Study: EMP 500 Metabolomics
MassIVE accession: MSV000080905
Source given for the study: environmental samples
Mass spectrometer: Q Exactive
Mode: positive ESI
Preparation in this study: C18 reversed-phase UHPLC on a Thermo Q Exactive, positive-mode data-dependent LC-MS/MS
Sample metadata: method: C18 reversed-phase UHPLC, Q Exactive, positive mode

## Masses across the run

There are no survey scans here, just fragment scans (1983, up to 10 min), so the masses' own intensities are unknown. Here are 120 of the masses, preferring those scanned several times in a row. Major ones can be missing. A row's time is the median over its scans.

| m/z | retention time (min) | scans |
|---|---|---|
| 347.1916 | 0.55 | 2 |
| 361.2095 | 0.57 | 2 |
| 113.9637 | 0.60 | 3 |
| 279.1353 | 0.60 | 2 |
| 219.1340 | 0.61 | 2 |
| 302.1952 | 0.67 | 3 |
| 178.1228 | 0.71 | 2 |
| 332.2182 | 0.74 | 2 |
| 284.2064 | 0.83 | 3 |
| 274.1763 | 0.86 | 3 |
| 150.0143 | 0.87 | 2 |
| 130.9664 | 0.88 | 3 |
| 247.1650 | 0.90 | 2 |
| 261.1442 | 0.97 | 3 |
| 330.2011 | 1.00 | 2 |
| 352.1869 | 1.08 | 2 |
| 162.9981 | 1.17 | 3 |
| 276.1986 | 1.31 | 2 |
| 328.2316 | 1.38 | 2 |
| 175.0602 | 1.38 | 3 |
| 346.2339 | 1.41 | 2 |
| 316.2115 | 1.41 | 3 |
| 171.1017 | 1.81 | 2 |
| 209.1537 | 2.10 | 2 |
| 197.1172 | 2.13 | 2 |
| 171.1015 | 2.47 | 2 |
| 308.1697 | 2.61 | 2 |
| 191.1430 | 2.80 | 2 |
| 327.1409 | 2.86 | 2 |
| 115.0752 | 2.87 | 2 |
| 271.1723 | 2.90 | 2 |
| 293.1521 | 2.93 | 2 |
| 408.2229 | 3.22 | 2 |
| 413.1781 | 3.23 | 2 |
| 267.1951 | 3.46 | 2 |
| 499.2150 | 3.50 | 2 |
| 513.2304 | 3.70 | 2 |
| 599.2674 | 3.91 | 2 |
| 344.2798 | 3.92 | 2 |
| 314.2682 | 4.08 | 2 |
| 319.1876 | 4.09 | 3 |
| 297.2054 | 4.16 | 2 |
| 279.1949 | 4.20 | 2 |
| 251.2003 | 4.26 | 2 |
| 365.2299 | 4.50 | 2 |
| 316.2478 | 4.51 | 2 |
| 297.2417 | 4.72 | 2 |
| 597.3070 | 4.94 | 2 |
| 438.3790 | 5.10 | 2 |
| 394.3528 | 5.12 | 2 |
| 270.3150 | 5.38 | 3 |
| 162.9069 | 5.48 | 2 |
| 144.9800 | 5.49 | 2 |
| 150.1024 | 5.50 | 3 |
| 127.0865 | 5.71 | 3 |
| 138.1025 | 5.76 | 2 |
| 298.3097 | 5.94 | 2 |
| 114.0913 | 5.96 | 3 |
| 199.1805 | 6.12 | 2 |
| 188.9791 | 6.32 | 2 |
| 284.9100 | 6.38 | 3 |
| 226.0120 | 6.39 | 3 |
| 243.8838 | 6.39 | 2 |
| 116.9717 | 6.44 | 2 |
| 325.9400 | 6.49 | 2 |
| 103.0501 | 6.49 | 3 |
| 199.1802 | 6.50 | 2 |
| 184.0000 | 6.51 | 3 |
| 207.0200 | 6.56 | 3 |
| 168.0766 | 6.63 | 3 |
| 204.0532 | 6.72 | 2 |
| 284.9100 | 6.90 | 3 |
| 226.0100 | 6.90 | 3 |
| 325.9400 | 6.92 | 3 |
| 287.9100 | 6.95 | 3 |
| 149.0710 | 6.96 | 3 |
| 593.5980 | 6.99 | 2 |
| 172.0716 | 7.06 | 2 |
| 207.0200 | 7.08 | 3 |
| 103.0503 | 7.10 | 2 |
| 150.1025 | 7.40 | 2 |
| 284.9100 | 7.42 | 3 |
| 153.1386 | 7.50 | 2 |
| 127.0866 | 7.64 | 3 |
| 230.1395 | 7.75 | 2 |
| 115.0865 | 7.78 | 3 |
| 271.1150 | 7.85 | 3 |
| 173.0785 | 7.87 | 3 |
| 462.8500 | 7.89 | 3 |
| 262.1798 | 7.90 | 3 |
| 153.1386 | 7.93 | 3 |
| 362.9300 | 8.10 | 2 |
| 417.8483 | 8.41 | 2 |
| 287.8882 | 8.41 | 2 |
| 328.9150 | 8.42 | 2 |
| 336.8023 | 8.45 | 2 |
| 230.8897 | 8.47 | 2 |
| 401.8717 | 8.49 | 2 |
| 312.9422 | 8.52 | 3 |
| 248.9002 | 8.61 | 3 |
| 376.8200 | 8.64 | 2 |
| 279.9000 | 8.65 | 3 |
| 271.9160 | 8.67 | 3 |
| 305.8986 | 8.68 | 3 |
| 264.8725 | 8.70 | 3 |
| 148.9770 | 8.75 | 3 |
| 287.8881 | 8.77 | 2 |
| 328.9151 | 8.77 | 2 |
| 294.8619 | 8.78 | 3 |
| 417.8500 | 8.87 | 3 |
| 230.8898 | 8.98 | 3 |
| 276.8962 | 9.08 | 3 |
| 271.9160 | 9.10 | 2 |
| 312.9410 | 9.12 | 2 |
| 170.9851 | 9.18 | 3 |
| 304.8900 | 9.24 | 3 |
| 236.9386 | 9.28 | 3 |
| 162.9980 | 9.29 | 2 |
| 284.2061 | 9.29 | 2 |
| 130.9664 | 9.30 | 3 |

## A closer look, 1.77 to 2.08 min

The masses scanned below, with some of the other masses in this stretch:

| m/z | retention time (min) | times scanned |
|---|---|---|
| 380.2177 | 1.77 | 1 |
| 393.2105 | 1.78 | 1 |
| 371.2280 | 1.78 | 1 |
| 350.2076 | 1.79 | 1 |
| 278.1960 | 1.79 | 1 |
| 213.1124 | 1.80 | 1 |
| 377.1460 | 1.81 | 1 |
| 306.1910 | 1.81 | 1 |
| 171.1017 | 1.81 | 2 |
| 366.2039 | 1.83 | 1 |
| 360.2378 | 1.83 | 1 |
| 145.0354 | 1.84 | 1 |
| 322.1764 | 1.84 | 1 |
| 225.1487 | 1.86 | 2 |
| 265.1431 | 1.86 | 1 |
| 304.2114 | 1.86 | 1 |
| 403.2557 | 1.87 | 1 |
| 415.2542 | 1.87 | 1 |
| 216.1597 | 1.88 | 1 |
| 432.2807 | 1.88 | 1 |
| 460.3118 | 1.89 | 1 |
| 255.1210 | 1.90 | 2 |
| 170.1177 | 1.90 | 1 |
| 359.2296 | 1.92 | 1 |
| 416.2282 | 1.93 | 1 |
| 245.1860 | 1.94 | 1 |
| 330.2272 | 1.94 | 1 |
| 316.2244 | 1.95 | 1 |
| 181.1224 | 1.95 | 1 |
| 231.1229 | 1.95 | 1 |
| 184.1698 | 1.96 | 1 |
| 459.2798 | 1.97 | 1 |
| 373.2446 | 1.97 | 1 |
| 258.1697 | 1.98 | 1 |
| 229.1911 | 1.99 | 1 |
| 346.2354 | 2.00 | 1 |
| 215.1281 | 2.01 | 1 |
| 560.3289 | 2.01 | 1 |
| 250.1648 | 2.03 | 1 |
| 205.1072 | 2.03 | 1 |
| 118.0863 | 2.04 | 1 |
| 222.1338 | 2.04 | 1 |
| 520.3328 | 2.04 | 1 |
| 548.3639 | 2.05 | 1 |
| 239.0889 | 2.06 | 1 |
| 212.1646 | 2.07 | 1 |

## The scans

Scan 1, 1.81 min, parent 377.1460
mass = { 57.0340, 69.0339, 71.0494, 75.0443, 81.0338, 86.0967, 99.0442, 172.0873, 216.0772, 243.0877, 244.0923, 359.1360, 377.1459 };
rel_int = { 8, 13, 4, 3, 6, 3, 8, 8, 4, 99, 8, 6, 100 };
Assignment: Level 2: Riboflavin | C17H20N4O6 | [M+H]+ | Cc1cc2nc3c(=O)[nH]c(=O)nc-3n(CC(O)C(O)C(O)CO)c2cc1C. (Organoheterocyclic compounds / Pteridines and derivatives).
Peak formulas, by exact mass: 57.0340 C3H5O+; 69.0339 C4H5O+; 71.0494 C4H7O+; 75.0443 C3H7O2+; 81.0338 C5H5O+; 99.0442 C5H7O2+; 172.0873 C10H10N3+; 216.0772 C11H10N3O2+; 359.1360 C17H19N4O5+ (loss of H2O); 377.1459 C17H21N4O6+ precursor

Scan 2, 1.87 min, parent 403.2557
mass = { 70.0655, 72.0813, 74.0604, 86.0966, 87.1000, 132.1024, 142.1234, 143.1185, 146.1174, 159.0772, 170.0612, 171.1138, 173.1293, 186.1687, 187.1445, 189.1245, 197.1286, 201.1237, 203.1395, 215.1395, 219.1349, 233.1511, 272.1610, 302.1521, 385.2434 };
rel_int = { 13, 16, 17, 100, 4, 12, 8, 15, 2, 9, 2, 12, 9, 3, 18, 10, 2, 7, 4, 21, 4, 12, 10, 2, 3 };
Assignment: Ion C18H35N4O6+, likely [M+H]+ of C18H34N4O6; structure open. Confidence 0.96. Class: Polypeptides.
Peak formulas, by exact mass: 70.0655 C4H8N+; 72.0813 C4H10N+; 74.0604 C3H8NO+; 86.0966 C5H12N+; 132.1024 C6H14NO2+; 142.1234 C8H16NO+; 143.1185 C7H15N2O+; 159.0772 C6H11N2O3+; 171.1138 C8H15N2O2+; 173.1293 C8H17N2O2+; 187.1445 C9H19N2O2+; 201.1237 C9H17N2O3+; 203.1395 C9H19N2O3+; 215.1395 C10H19N2O3+; 219.1349 C9H19N2O4+; 272.1610 C12H22N3O4+

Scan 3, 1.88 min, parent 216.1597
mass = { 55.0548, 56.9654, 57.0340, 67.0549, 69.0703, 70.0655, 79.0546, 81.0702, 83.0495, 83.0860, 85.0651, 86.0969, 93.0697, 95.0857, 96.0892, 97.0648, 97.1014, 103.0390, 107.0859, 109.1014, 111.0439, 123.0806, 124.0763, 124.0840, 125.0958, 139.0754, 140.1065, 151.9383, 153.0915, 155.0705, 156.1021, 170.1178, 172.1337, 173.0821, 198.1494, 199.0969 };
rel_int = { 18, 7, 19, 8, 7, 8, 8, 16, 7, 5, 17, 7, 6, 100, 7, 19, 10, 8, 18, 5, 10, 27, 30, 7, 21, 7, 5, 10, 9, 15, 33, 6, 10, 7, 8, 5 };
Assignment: The ion is C11H22NO3+. Confidence 1.00.
Peak formulas, by exact mass: 55.0548 C4H7+; 57.0340 C3H5O+; 67.0549 C5H7+; 69.0703 C5H9+; 79.0546 C6H7+; 81.0702 C6H9+; 83.0495 C5H7O+; 83.0860 C6H11+; 85.0651 C5H9O+; 93.0697 C7H9+; 95.0857 C7H11+; 97.0648 C6H9O+; 97.1014 C7H13+; 103.0390 C4H7O3+; 107.0859 C8H11+; 109.1014 C8H13+; 111.0439 C6H7O2+; 123.0806 C8H11O+; 125.0958 C8H13O+ (loss of C3H9NO2); 139.0754 C8H11O2+; 153.0915 C9H13O2+; 156.1021 C8H14NO2+ (loss of C3H8O); 170.1178 C9H16NO2+ (loss of C2H6O); 172.1337 C9H18NO2+ (loss of C2H4O); 198.1494 C11H20NO2+ (loss of H2O)

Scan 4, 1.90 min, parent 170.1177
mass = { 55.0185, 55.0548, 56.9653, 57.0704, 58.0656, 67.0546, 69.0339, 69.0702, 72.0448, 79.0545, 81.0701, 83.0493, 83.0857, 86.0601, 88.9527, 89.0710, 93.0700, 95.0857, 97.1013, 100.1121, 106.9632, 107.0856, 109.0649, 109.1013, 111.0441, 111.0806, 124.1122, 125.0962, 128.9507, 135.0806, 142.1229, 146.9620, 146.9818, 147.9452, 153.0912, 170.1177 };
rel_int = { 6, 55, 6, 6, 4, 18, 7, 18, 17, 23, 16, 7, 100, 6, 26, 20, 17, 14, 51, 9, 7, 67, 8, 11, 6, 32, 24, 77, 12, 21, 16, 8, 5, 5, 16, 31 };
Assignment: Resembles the [M+H-H2O]+ spectrum of Azelaic acid (O=C(O)CCCCCCCC(=O)O, m/z 171.1016); the precursor differs by +HN -O. Ion formula C9H16NO2+. Probably O replaced by NH (such as acid to amide); the site is not known. The scaffold is a hypothesis.
Peak formulas, by exact mass: 55.0185 C3H3O+; 55.0548 C4H7+; 58.0656 C3H8N+; 67.0546 C5H7+; 69.0339 C4H5O+; 69.0702 C5H9+; 72.0448 C3H6NO+ (loss of C6H10O); 79.0545 C6H7+ (loss of C3H9NO2); 81.0701 C6H9+ (loss of C3H7NO2); 83.0493 C5H7O+ (loss of C4H9NO); 83.0857 C6H11+ (loss of C3H5NO2); 93.0700 C7H9+ (loss of C2H7NO2); 95.0857 C7H11+ (loss of C2H5NO2); 97.1013 C7H13+ (loss of C2H3NO2); 100.1121 C6H14N+ (loss of C3H2O2); 107.0856 C8H11+ (loss of CH5NO2); 109.0649 C7H9O+ (loss of C2H7NO); 111.0806 C7H11O+ (loss of C2H5NO); 124.1122 C8H14N+ (loss of CH2O2); 125.0962 C8H13O+ (loss of CH3NO); 135.0806 C9H11O+ (loss of H2O + NH3); 153.0912 C9H13O2+ (loss of NH3); 170.1177 C9H16NO2+ precursor

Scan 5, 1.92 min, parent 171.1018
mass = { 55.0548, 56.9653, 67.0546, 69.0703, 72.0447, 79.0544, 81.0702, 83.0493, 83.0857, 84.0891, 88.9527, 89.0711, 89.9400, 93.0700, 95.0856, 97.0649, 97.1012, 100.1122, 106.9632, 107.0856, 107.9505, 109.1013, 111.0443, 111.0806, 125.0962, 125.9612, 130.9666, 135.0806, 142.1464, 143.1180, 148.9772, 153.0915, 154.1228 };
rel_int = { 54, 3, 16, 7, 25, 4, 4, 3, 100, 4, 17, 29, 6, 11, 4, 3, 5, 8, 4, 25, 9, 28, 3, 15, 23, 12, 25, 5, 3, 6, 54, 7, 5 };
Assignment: The ion is C9H15O3+. Confidence 1.00. Class: Lactones.
Peak formulas, by exact mass: 55.0548 C4H7+; 67.0546 C5H7+; 69.0703 C5H9+; 79.0544 C6H7+ (loss of C3H8O3); 81.0702 C6H9+ (loss of C3H6O3); 83.0857 C6H11+ (loss of C3H4O3); 93.0700 C7H9+ (loss of C2H6O3); 97.1012 C7H13+ (loss of C2H2O3); 107.0856 C8H11+ (loss of CH2O2 + H2O); 109.1013 C8H13+ (loss of CH2O3); 111.0806 C7H11O+ (loss of C2H4O2); 125.0962 C8H13O+ (loss of CH2O2); 135.0806 C9H11O+ (loss of 2 H2O); 153.0915 C9H13O2+ (loss of H2O)

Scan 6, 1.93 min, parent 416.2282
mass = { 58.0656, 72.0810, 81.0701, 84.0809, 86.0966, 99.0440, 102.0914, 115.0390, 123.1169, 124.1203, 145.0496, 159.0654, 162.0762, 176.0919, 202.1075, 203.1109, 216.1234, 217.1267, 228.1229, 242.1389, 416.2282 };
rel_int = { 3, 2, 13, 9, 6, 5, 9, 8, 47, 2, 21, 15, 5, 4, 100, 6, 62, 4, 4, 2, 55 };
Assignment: Ion C20H34NO8+, likely [M+H]+ of C20H33NO8; structure open. Confidence 0.95.
Peak formulas, by exact mass: 81.0701 C6H9+; 84.0809 C5H10N+; 86.0966 C5H12N+; 99.0440 C5H7O2+; 102.0914 C5H12NO+; 115.0390 C5H7O3+; 123.1169 C9H15+; 145.0496 C6H9O4+; 159.0654 C7H11O4+; 162.0762 C6H12NO4+; 202.1075 C9H16NO4+; 216.1234 C10H18NO4+; 228.1229 C11H18NO4+; 416.2282 C20H34NO8+ precursor

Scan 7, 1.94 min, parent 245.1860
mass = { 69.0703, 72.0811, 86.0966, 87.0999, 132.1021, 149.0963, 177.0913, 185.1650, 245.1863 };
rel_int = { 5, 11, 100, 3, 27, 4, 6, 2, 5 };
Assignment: [M+H]+ of H-Leu-Ile-OH (C12H24N2O3); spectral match. CCC(C)C(NC(=O)C(N)CC(C)C)C(=O)O Regioisomers cannot be ruled out by MS2. Class: Organic acids and derivatives / Carboxylic acids and derivatives.
Peak formulas, by exact mass: 69.0703 C5H9+; 72.0811 C4H10N+; 86.0966 C5H12N+; 132.1021 C6H14NO2+; 185.1650 C10H21N2O+ (loss of C2H4O2); 245.1863 C12H25N2O3+ precursor

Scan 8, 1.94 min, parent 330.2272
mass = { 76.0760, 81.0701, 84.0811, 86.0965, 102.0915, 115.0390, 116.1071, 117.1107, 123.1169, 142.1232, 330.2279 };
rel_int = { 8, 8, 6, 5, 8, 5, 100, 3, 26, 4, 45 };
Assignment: Ion C17H32NO5+, likely [M+H]+ of C17H31NO5; structure open. Confidence 0.97. Class: Fatty Acyls.
Peak formulas, by exact mass: 76.0760 C3H10NO+; 81.0701 C6H9+; 84.0811 C5H10N+; 86.0965 C5H12N+; 102.0915 C5H12NO+; 115.0390 C5H7O3+; 116.1071 C6H14NO+; 123.1169 C9H15+; 142.1232 C8H16NO+; 330.2279 C17H32NO5+ precursor
Possible structures for C17H31NO5 [M+H]+ (probability): COCCN1C(C)(C)CC(OC(=O)CCCC(=O)O)CC1(C)C (in silico) (0.09); COCCN1C(C)(C)CC(OC(=O)CCC(=O)OC)CC1(C)C (in silico) (0.06); something else (0.85)

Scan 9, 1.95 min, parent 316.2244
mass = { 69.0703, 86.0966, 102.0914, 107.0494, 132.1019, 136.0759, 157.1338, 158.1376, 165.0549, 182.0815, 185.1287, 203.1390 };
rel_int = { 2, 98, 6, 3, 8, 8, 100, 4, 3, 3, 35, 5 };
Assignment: Ion C15H30N3O4+, likely [M+H]+ of C15H29N3O4; structure open. Confidence 0.99.
Peak formulas, by exact mass: 86.0966 C5H12N+; 102.0914 C5H12NO+; 132.1019 C6H14NO2+; 136.0759 C8H10NO+; 157.1338 C8H17N2O+; 185.1287 C9H17N2O2+; 203.1390 C9H19N2O3+
Possible structures for C15H29N3O4 [M+H]+ (probability): Ala-Ile-Ile, CCC(C)C(NC(=O)C(NC(=O)C(C)N)C(C)CC)C(=O)O (0.08); Ala-Ile-Leu, CCC(C)C(NC(=O)C(C)N)C(=O)NC(CC(C)C)C(=O)O (0.06); Ala-Leu-Ile, CCC(C)C(NC(=O)C(CC(C)C)NC(=O)C(C)N)C(=O)O (0.05); Ala-Leu-Leu, CC(C)CC(NC(=O)C(CC(C)C)NC(=O)C(C)N)C(=O)O (0.03); something else (0.78)

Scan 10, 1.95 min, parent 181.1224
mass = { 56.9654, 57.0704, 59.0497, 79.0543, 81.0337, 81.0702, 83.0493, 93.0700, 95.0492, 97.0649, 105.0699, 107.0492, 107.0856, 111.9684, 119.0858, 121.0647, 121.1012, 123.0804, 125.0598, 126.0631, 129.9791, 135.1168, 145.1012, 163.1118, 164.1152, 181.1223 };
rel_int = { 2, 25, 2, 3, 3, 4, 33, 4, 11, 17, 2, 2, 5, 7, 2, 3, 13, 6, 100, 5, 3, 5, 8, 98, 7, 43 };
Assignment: The ion is C11H17O2+. Confidence 1.00.
Peak formulas, by exact mass: 57.0704 C4H9+; 83.0493 C5H7O+ (loss of C6H10O); 93.0700 C7H9+ (loss of C4H8O2); 95.0492 C6H7O+ (loss of C5H10O); 97.0649 C6H9O+ (loss of C5H8O); 107.0856 C8H11+ (loss of C3H6O2); 121.1012 C9H13+ (loss of C2H4O2); 123.0804 C8H11O+ (loss of C3H6O); 125.0598 C7H9O2+ (loss of C4H8); 135.1168 C10H15+ (loss of CH2O2); 145.1012 C11H13+ (loss of 2 H2O); 163.1118 C11H15O+ (loss of H2O); 181.1223 C11H17O2+ precursor

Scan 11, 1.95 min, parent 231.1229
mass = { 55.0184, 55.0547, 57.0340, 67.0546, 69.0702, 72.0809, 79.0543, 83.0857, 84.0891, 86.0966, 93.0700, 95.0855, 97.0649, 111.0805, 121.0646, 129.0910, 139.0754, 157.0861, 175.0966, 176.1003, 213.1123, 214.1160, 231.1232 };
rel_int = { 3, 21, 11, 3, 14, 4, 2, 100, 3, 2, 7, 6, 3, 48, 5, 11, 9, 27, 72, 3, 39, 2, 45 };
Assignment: The ion is C11H19O5+. Confidence 0.99.
Peak formulas, by exact mass: 55.0547 C4H7+; 57.0340 C3H5O+; 69.0702 C5H9+; 83.0857 C6H11+; 93.0700 C7H9+; 95.0855 C7H11+; 111.0805 C7H11O+; 121.0646 C8H9O+; 129.0910 C7H13O2+; 139.0754 C8H11O2+ (loss of C3H8O3); 157.0861 C8H13O3+ (loss of C3H6O2); 175.0966 C8H15O4+ (loss of C3H4O); 213.1123 C11H17O4+ (loss of H2O); 231.1232 C11H19O5+ precursor
Possible structures for C11H18O5 [M+H]+ (probability): 8-(oxiran-2-ylmethoxy)-8-oxooctanoic acid, O=C(O)CCCCCCC(=O)OCC1CO1 (0.24); O=C1CCCCCCC(=O)OC(CO)CO1 (in silico) (0.03); something else (0.73)

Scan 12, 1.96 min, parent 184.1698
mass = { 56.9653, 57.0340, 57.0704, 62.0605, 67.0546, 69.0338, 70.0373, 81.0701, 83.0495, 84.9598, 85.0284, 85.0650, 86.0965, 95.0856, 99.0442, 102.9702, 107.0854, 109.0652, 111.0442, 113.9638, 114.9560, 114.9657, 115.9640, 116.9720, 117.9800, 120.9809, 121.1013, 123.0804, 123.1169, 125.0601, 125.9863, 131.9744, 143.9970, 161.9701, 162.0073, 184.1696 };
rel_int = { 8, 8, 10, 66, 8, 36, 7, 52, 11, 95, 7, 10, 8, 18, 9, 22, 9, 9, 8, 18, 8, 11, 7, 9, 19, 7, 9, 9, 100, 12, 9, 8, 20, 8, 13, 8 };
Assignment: The ion is C11H22NO+. Confidence 0.99.
Peak formulas, by exact mass: 57.0340 C3H5O+; 57.0704 C4H9+; 62.0605 C2H8NO+; 67.0546 C5H7+; 69.0338 C4H5O+; 81.0701 C6H9+; 83.0495 C5H7O+; 85.0650 C5H9O+ (loss of C6H13N); 86.0965 C5H12N+ (loss of C6H10O); 95.0856 C7H11+ (loss of C4H11NO); 107.0854 C8H11+; 121.1013 C9H13+; 123.1169 C9H15+ (loss of C2H7NO); 184.1696 C11H22NO+ precursor

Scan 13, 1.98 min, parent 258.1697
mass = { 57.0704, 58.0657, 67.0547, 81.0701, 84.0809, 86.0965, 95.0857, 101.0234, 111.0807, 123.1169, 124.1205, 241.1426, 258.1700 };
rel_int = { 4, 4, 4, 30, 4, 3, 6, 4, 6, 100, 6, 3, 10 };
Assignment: The ion is C13H24NO4+. Confidence 1.00.
Peak formulas, by exact mass: 67.0547 C5H7+; 81.0701 C6H9+; 95.0857 C7H11+; 101.0234 C4H5O3+; 111.0807 C7H11O+; 123.1169 C9H15+; 258.1700 C13H24NO4+ precursor

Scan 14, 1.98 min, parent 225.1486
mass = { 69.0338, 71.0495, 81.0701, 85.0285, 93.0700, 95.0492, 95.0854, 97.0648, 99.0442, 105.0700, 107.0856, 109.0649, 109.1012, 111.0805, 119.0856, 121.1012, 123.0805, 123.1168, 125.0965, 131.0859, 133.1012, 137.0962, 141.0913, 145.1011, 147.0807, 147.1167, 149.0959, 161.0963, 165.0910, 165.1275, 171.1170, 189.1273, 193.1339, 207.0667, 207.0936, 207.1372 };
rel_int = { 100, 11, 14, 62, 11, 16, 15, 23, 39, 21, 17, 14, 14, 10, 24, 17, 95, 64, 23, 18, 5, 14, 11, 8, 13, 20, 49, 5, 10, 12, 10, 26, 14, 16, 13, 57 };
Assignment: The ion is C13H21O3+. Confidence 1.00.
Peak formulas, by exact mass: 69.0338 C4H5O+; 71.0495 C4H7O+; 81.0701 C6H9+; 85.0285 C4H5O2+; 93.0700 C7H9+; 95.0492 C6H7O+; 95.0854 C7H11+; 97.0648 C6H9O+; 99.0442 C5H7O2+; 105.0700 C8H9+; 107.0856 C8H11+; 109.0649 C7H9O+; 109.1012 C8H13+; 111.0805 C7H11O+; 119.0856 C9H11+; 121.1012 C9H13+; 123.0805 C8H11O+; 123.1168 C9H15+; 125.0965 C8H13O+; 131.0859 C10H11+; 133.1012 C10H13+ (loss of C3H8O3); 137.0962 C9H13O+ (loss of C4H8O2); 141.0913 C8H13O2+ (loss of C5H8O); 145.1011 C11H13+; 147.0807 C10H11O+; 147.1167 C11H15+ (loss of C2H6O3); 149.0959 C10H13O+ (loss of C3H8O2); 161.0963 C11H13O+; 165.0910 C10H13O2+ (loss of C3H8O); 165.1275 C11H17O+ (loss of C2H4O2); 171.1170 C13H15+ (loss of 3 H2O); 189.1273 C13H17O+ (loss of 2 H2O); 207.1372 C13H19O2+ (loss of H2O)

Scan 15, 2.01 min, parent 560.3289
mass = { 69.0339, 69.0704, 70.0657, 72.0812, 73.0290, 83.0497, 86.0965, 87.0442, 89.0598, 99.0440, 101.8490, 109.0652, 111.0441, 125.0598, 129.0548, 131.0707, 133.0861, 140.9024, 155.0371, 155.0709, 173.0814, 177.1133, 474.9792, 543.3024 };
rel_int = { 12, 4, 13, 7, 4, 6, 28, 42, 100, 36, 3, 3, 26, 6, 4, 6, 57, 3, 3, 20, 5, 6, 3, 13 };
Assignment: The ion is C24H50NO13+. Confidence 0.99.
Peak formulas, by exact mass: 69.0339 C4H5O+; 73.0290 C3H5O2+; 83.0497 C5H7O+; 87.0442 C4H7O2+; 89.0598 C4H9O2+; 99.0440 C5H7O2+; 111.0441 C6H7O2+; 125.0598 C7H9O2+; 131.0707 C6H11O3+; 133.0861 C6H13O3+; 155.0709 C8H11O3+; 173.0814 C8H13O4+; 177.1133 C8H17O4+; 543.3024 C24H47O13+ (loss of NH3)

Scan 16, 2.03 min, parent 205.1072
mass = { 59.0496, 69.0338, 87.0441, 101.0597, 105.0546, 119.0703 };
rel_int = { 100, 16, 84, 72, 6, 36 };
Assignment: Ion C9H17O5+, likely [M+H]+ of C9H16O5; structure open. Confidence 0.98.
Peak formulas, by exact mass: 59.0496 C3H7O+; 69.0338 C4H5O+; 87.0441 C4H7O2+; 101.0597 C5H9O2+; 105.0546 C4H9O3+; 119.0703 C5H11O3+ (loss of C4H6O2)
Possible structures for C9H16O5 [M+H]+ (probability): [(2R)-4-methoxy-4-oxobutan-2-yl] (3R)-3-hydroxybutanoate, COC(=O)CC(C)OC(=O)CC(C)O (in silico) (0.11); something else (0.89)

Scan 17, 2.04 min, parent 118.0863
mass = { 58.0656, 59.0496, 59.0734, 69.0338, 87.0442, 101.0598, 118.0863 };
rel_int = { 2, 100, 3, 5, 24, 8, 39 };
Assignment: The ion is C5H12NO2+. Confidence 0.99.
Peak formulas, by exact mass: 59.0496 C3H7O+ (loss of C2H5NO); 69.0338 C4H5O+; 87.0442 C4H7O2+ (loss of CH5N); 101.0598 C5H9O2+ (loss of NH3); 118.0863 C5H12NO2+ precursor

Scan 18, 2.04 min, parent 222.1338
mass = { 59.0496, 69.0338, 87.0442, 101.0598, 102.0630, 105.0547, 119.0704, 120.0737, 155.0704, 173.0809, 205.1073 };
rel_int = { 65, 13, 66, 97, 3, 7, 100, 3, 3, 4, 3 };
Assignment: Elutes with scan 16, and the two masses fit one molecule, C9H16O5, as [M+H]+ there and [M+NH4]+ here. The ion is then C9H20NO5+.
Peak formulas, by exact mass: 59.0496 C3H7O+; 69.0338 C4H5O+; 87.0442 C4H7O2+; 101.0598 C5H9O2+; 105.0547 C4H9O3+; 119.0704 C5H11O3+

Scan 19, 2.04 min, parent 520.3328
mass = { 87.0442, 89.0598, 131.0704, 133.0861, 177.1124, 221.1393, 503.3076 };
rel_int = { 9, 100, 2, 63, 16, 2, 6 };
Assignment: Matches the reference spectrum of undecaethylene glycol. Formula C22H46O12, ion [M+NH4]+, structure OCCOCCOCCOCCOCCOCCOCCOCCOCCOCCOCCO. (Organic oxygen compounds / Organooxygen compounds).
Peak formulas, by exact mass: 87.0442 C4H7O2+; 89.0598 C4H9O2+ (piece *CCOCCO); 131.0704 C6H11O3+; 133.0861 C6H13O3+ (piece *CCOCCOCCO); 177.1124 C8H17O4+ (piece *CCOCCOCCOCCO); 221.1393 C10H21O5+ (piece *CCOCCOCCOCCOCCO); 503.3076 C22H47O12+ (loss of NH3)

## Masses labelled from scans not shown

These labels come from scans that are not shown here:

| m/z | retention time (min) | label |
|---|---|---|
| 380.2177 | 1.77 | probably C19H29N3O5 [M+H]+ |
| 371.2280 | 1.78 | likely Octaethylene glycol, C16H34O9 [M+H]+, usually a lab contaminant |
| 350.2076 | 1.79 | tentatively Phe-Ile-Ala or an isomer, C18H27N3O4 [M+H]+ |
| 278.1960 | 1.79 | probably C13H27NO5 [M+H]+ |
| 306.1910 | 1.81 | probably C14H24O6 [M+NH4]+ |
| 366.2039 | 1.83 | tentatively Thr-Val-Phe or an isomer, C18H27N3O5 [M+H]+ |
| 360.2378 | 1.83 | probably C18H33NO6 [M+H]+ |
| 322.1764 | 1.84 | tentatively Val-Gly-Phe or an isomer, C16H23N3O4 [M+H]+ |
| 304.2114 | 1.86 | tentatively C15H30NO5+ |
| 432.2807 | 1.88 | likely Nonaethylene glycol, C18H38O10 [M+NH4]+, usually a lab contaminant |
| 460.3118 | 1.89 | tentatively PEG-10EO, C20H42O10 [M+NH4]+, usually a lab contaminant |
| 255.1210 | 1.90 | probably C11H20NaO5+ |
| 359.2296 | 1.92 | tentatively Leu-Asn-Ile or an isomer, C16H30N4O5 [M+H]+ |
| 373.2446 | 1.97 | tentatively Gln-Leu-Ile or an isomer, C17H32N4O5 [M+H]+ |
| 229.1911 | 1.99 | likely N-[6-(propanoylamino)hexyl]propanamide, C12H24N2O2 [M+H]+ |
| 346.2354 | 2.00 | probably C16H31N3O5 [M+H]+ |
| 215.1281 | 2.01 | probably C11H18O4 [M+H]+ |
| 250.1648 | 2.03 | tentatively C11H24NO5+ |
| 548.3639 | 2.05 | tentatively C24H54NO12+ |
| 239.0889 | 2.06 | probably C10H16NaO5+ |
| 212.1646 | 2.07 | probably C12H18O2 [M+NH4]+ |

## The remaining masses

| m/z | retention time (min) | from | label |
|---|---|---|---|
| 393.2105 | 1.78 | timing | probably [M+Na]+ of the molecule that gives 371.2280 (likely Octaethylene glycol), usually a lab contaminant |
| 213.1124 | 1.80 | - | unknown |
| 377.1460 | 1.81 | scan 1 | putatively Riboflavin, C17H20N4O6 [M+H]+ |
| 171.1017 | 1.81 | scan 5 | C9H15O3+ |
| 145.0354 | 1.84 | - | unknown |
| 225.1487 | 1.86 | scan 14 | C13H21O3+ |
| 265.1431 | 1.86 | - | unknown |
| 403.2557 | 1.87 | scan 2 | probably C18H34N4O6 [M+H]+ |
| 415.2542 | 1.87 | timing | probably [M+H]+ of the molecule that gives 432.2807 (likely Nonaethylene glycol), usually a lab contaminant |
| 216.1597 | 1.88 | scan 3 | C11H22NO3+ |
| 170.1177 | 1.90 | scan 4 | C9H16NO2+ |
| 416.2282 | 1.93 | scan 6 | probably C20H33NO8 [M+H]+ |
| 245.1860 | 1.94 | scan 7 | putatively H-Leu-Ile-OH or an isomer, C12H24N2O3 [M+H]+ |
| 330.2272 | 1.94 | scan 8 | probably C17H31NO5 [M+H]+ |
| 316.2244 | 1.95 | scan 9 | probably C15H29N3O4 [M+H]+ |
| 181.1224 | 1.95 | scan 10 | C11H17O2+ |
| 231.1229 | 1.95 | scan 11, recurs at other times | C11H19O5+ (perhaps background, or a peak's tail) |
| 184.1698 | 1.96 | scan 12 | C11H22NO+ |
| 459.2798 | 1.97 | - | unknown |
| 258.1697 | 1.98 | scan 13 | C13H24NO4+ |
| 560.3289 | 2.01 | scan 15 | C24H50NO13+ |
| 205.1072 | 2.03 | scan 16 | probably C9H16O5 [M+H]+ |
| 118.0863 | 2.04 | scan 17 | C5H12NO2+ |
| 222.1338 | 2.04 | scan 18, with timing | probably [M+NH4]+ of the molecule that gives 205.1072 (C9H16O5) |
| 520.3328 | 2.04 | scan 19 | putatively undecaethylene glycol, C22H46O12 [M+NH4]+, usually a lab contaminant |

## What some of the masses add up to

- At 1.78 min, 2 masses probably come from one molecule, likely Octaethylene glycol (C16H34O9), usually a lab contaminant: 371.2280 [M+H]+ and 393.2105 [M+Na]+.
- At 1.88 min, 2 masses probably come from one molecule, likely Nonaethylene glycol (C18H38O10), usually a lab contaminant: 432.2807 [M+NH4]+ and 415.2542 [M+H]+.
- At 2.03 min, 2 masses probably come from one molecule, C9H16O5: 205.1072 [M+H]+ and 222.1338 [M+NH4]+.